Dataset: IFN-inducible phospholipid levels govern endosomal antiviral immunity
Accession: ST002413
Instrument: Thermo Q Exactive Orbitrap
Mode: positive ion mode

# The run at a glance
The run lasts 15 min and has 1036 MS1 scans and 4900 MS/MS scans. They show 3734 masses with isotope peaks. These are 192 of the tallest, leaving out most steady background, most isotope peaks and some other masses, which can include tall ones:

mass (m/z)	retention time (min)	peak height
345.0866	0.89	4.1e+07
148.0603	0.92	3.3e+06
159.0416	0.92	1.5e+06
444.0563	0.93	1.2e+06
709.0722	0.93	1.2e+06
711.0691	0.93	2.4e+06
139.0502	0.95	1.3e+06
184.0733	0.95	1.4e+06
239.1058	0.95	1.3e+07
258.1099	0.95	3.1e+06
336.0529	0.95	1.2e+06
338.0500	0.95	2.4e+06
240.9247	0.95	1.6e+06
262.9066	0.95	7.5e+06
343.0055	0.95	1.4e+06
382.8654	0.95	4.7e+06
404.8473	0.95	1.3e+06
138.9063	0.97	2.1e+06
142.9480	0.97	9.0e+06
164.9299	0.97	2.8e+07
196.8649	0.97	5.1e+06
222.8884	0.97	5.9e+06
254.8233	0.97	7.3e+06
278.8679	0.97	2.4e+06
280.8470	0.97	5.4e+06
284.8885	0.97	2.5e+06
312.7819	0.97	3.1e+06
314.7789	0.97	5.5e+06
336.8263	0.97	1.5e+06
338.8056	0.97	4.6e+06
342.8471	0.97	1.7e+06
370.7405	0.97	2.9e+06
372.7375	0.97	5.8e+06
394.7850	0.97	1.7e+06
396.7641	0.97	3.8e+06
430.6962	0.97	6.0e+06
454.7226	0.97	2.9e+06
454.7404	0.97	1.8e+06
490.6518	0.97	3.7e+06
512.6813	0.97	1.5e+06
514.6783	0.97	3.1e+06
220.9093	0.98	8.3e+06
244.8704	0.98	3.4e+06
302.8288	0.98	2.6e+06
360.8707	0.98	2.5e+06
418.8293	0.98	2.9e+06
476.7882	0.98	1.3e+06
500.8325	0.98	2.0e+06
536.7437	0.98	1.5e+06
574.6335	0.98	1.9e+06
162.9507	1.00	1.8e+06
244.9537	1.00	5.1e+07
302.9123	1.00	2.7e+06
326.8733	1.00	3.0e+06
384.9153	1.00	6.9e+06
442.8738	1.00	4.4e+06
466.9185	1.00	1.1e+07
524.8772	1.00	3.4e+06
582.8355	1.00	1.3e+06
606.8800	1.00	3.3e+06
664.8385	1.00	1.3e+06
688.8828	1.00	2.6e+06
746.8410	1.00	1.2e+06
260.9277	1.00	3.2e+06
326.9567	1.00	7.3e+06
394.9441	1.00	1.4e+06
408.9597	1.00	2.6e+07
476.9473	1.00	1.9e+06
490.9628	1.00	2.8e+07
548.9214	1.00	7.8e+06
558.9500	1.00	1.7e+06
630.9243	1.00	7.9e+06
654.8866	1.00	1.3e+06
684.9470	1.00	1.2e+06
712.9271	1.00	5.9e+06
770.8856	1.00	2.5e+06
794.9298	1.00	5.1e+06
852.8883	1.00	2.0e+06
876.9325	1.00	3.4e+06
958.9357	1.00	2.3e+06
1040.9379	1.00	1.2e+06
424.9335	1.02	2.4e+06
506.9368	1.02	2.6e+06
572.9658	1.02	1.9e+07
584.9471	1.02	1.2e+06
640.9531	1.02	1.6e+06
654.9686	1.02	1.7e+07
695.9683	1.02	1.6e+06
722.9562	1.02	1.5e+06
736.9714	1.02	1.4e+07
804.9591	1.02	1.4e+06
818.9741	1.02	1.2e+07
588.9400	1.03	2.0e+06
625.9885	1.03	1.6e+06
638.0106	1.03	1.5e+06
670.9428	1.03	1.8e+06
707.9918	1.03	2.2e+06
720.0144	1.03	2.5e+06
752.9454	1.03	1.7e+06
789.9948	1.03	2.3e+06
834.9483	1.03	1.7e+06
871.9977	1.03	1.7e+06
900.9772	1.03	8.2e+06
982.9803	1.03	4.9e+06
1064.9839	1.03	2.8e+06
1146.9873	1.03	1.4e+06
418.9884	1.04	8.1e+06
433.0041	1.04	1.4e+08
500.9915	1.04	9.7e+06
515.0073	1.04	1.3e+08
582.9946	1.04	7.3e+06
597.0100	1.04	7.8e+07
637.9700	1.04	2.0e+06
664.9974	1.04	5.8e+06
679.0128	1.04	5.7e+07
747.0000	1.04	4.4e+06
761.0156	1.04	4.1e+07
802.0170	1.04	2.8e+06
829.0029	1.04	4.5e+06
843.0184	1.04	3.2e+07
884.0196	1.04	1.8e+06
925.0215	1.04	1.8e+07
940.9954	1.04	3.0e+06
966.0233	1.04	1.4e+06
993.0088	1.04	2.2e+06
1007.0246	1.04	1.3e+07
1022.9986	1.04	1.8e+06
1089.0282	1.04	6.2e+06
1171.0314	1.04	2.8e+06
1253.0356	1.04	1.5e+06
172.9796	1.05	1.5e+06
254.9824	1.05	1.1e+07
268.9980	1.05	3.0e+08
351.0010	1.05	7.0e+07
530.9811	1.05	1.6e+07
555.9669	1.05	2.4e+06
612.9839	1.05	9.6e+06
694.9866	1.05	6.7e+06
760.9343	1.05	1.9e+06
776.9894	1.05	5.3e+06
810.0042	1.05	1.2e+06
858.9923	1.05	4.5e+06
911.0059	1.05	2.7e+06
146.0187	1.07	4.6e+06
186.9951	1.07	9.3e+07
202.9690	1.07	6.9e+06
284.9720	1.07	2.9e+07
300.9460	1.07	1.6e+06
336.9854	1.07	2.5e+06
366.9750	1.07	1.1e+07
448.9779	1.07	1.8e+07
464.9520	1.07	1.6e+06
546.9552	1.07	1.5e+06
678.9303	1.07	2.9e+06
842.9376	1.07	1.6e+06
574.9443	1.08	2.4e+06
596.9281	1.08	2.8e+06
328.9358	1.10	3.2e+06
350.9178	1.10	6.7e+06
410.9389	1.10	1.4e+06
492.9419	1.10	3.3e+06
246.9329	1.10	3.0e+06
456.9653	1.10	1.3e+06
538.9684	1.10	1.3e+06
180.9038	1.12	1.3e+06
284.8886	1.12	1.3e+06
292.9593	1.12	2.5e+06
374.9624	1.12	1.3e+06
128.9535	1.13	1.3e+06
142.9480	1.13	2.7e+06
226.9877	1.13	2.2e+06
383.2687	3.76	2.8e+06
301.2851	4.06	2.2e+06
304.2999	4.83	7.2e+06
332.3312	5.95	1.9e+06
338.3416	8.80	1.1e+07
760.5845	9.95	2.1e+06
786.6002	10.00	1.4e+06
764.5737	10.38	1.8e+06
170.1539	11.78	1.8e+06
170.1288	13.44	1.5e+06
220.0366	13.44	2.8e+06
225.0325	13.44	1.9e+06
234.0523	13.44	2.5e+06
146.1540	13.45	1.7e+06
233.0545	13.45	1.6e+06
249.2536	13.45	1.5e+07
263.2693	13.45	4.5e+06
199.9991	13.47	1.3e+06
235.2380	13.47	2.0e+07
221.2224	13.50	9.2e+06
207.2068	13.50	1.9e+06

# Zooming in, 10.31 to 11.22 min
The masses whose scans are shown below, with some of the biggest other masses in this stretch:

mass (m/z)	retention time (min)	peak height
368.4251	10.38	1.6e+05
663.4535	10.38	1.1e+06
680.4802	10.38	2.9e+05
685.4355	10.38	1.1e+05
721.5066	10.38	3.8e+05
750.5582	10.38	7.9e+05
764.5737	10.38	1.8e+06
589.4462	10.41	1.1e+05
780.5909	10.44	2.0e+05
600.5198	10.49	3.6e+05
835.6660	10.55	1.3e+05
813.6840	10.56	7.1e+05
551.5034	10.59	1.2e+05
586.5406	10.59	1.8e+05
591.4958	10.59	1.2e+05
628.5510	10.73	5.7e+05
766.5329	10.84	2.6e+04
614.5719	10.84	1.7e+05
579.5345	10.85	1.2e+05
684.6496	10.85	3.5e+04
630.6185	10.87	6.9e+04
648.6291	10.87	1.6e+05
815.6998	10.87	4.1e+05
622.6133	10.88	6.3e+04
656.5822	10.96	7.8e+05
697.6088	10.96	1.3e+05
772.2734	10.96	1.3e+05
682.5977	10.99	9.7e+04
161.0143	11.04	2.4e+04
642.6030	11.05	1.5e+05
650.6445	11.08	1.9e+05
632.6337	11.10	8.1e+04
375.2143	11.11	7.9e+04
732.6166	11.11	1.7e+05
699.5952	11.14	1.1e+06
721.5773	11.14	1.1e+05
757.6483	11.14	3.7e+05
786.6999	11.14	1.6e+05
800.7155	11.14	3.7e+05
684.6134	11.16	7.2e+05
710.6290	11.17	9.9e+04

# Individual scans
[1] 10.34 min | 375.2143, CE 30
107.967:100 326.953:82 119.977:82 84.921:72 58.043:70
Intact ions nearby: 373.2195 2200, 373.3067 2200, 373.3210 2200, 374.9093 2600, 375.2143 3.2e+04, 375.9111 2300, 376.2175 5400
Ion formula C17H36KO6+; adduct and structure open. This ion alone may not settle the call. Some main peaks are unassigned, so the spectrum may be mixed.

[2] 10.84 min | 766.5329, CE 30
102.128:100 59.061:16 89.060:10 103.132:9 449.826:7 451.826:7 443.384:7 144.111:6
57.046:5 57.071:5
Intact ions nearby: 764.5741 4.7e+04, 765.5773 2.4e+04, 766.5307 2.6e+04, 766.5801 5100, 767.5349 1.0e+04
Fragments with one fitting formula: 102.128 C6H16N+, 89.060 C4H9O2+.

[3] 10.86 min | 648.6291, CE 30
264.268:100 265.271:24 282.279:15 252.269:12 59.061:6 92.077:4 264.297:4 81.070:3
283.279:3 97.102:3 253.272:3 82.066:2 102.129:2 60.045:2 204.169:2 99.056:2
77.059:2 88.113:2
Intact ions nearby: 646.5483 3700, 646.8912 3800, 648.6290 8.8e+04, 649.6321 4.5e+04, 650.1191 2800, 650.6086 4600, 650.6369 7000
Level 3: Cer 18:1;O2/24:1 | C42H81NO3 | [M+H]+.

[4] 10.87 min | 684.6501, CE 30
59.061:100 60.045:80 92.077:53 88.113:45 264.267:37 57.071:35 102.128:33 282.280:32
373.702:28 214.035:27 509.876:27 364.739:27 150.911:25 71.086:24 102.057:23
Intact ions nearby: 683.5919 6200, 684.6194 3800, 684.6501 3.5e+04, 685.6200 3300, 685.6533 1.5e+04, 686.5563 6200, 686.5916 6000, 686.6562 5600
Fragment formulas: 88.113 C5H14N+, 60.045 C2H6NO+, 57.071 C4H9+. Tentative composition C42H86NO5+. Some main peaks are unassigned, so the spectrum may be mixed.

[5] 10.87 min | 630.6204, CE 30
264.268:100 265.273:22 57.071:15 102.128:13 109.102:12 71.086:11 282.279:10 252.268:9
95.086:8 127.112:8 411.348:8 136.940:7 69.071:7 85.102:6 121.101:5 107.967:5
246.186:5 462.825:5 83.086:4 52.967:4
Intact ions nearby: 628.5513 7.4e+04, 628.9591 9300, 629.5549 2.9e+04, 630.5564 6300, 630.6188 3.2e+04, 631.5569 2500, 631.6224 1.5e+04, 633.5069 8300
Fragments: 127.112 C8H15O+, 109.102 C8H13+, 102.128 C6H16N+, 95.086 C7H11+, 71.086 C5H11+, 57.071 C4H9+. [M+H-H2O]+ of Cer 18:1;O2/24:1, C42H81NO3 (rule-based lipid annotation). Double-bond positions are not determined.

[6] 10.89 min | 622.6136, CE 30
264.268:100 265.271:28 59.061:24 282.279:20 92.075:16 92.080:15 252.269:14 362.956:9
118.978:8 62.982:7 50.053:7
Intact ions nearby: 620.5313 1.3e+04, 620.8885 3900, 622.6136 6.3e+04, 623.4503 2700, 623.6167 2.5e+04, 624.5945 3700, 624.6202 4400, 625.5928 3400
ceramide; Cer 18:1;O2/22:0; C40H79NO3; [M+H]+. Double-bond positions are not determined.

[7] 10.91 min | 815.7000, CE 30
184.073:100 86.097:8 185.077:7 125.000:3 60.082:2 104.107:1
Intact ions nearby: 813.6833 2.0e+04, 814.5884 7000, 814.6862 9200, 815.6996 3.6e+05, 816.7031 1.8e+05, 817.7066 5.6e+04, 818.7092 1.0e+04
Fragments: 184.073 C5H15NO4P+, 86.097 C5H12N+. Fragments are those of a sphingomyelin. Mass fits SM 42:1;O2, C47H95N2O6P, as [M+H]+.

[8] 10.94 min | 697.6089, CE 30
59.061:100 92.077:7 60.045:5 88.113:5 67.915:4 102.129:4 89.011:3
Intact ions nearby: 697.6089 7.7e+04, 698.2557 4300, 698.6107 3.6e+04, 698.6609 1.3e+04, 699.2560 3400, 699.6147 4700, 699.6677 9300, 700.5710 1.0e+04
Tentative composition C41H81N2O6+. This ion alone may not settle the call. Confidence 0.83.

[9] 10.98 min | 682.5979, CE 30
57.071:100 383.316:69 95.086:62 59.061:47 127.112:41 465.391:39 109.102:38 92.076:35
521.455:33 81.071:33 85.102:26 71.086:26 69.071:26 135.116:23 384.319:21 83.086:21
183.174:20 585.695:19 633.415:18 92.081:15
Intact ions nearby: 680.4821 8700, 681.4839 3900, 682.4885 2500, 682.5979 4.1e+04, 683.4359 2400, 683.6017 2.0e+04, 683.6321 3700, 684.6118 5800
Fragments: 383.316 C23H43O4+, 127.112 C8H15O+, 95.086 C7H11+, 57.071 C4H9+. Ion C41H80NO6+, likely [M+NH4]+ of C41H76O6; structure open. Confidence 0.96. Class: Glycerolipids.

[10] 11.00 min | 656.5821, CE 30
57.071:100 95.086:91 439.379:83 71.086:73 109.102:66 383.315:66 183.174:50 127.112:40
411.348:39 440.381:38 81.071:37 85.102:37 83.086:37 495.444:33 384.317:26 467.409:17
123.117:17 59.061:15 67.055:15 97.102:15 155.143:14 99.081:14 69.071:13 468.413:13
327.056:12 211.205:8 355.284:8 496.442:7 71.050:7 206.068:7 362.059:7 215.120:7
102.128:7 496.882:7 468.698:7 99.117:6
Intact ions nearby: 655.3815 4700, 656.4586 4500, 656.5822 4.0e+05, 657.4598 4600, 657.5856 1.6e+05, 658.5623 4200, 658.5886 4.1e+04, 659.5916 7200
Assigned product ions: 439.379 C27H51O4+, 95.086 C7H11+, 57.071 C4H9+. [M+NH4]+ of TG 36:0, C39H74O6 (rule-based lipid annotation).

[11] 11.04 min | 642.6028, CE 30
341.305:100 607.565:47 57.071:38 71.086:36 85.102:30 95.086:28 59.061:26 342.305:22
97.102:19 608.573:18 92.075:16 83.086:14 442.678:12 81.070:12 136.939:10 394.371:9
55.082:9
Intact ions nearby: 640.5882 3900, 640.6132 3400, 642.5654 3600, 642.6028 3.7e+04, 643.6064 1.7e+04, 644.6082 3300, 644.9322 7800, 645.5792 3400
Assigned ions: 95.086 C7H11+, 85.102 C6H13+, 71.086 C5H11+, 57.071 C4H9+. [M+NH4]+ of DG 18:0_18:0, C39H76O5 (rule-based lipid annotation).

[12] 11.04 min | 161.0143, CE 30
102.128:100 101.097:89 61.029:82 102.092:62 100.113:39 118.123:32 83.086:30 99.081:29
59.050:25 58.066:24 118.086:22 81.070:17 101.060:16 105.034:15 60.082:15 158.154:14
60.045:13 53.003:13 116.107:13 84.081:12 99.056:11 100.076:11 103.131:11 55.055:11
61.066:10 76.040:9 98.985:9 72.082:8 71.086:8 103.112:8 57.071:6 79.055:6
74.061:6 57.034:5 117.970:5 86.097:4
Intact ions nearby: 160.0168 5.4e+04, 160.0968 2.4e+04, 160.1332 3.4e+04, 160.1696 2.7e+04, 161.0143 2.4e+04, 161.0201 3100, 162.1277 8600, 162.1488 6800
Unassigned.

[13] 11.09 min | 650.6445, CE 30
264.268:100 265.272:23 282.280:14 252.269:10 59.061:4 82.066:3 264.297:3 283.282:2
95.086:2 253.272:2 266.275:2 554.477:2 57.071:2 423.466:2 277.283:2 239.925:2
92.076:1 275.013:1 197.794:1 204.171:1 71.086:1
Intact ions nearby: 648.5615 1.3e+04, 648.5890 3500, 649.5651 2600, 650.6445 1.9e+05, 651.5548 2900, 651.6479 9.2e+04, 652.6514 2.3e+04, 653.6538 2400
ceramide; Cer 18:1;O2/24:0; C42H83NO3; [M+H]+.

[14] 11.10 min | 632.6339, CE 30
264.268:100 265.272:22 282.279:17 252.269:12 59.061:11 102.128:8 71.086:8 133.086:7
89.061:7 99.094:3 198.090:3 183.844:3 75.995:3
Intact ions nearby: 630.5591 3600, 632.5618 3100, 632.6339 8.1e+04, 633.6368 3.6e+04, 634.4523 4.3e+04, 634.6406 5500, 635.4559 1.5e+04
Appears at about the same time as scan 13, and the two masses fit one molecule, C42H83NO3, as [M+H]+ there and [M+H-H2O]+ here. Fragment formulas: 102.128 C6H16N+, 71.086 C5H11+. Lipid: Cer 18:1;O2/24:0 (C42H83NO3, [M+H-H2O]+).

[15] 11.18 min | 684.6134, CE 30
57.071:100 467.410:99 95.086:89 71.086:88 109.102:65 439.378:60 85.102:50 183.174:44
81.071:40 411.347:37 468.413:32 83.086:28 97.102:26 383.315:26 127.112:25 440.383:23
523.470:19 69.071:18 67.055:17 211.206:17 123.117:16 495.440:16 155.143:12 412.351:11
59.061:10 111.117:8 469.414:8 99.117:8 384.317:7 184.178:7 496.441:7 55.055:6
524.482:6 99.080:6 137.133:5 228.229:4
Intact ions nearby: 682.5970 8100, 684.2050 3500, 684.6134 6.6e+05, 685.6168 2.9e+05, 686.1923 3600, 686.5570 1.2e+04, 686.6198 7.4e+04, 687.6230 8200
Fragments: 95.086 C7H11+, 57.071 C4H9+. Lipid: TG 38:0 (C41H78O6, [M+NH4]+). Sum composition; the individual chains are not resolved.

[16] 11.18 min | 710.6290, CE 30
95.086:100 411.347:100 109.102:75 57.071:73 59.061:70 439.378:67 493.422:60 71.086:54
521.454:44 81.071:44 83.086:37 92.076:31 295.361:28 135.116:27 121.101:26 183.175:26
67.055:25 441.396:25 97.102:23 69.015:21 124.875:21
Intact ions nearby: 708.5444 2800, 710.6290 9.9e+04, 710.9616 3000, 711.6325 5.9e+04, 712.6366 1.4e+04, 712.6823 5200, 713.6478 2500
Fragments: 109.102 C8H13+, 95.086 C7H11+. Ion C43H84NO6+, likely [M+NH4]+ of C43H80O6; structure open. Confidence 0.97. Class: Glycerolipids.

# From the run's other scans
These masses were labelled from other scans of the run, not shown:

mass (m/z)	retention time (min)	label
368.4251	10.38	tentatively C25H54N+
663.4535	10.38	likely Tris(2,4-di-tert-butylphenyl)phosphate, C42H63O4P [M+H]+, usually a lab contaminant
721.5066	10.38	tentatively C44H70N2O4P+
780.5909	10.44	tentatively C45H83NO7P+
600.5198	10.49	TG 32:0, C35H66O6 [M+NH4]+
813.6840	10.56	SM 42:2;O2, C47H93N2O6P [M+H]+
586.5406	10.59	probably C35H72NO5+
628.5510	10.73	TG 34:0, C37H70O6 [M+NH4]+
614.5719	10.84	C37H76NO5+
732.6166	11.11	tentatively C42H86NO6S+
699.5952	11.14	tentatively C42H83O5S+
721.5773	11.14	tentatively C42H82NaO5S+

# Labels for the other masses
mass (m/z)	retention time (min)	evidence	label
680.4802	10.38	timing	probably [M+NH4]+ of the molecule that gives 663.4535 (likely Tris(2,4-di-tert-butylphenyl)phosphate), usually a lab contaminant
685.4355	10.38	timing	probably [M+Na]+ of the molecule that gives 663.4535 (likely Tris(2,4-di-tert-butylphenyl)phosphate), usually a lab contaminant
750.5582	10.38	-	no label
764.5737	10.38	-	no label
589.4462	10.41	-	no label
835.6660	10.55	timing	probably [M+Na]+ of the molecule that gives 813.6840 (SM 42:2;O2)
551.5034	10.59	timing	probably [M+H-H2O]+ of the molecule that gives 586.5406 (C35H68O5)
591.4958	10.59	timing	probably [M+Na]+ of the molecule that gives 586.5406 (C35H68O5)
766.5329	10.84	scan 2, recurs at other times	no label (perhaps background, or a peak's tail)
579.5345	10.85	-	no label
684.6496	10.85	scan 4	tentatively C42H86NO5+ (the spectrum may be mixed)
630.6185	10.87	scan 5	Cer 18:1;O2/24:1, C42H81NO3 [M+H-H2O]+
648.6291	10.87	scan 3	Cer 18:1;O2/24:1, C42H81NO3 [M+H]+
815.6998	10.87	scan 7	SM 42:1;O2, C47H95N2O6P [M+H]+
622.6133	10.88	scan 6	Cer 18:1;O2/22:0, C40H79NO3 [M+H]+
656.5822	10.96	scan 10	TG 36:0, C39H74O6 [M+NH4]+
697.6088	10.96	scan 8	tentatively C41H81N2O6+
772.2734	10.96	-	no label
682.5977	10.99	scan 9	probably C41H76O6 [M+NH4]+
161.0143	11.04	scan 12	no label
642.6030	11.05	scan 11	DG 18:0_18:0, C39H76O5 [M+NH4]+
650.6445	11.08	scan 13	Cer 18:1;O2/24:0, C42H83NO3 [M+H]+
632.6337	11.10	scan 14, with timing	probably [M+H-H2O]+ of the molecule that gives 650.6445 (Cer 18:1;O2/24:0)
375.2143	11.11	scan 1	probably C17H36KO6+ (the spectrum may be mixed)
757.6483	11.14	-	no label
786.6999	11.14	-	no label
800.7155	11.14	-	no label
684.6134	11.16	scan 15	TG 38:0, C41H78O6 [M+NH4]+
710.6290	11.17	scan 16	probably C43H80O6 [M+NH4]+

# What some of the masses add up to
- At 10.38 min, 3 masses probably come from one molecule, likely Tris(2,4-di-tert-butylphenyl)phosphate (C42H63O4P), usually a lab contaminant: 663.4535 [M+H]+, 685.4355 [M+Na]+ and 680.4802 [M+NH4]+.
- At 10.56 min, 2 masses probably come from one molecule, SM 42:2;O2 (C47H93N2O6P): 813.6840 [M+H]+ and 835.6660 [M+Na]+.
- At 10.59 min, 3 masses probably come from one molecule, C35H68O5: 586.5406 [M+NH4]+, 591.4958 [M+Na]+ and 551.5034 [M+H-H2O]+.
- At 11.08 min, 2 masses probably come from one molecule, Cer 18:1;O2/24:0 (C42H83NO3): 650.6445 [M+H]+ and 632.6337 [M+H-H2O]+.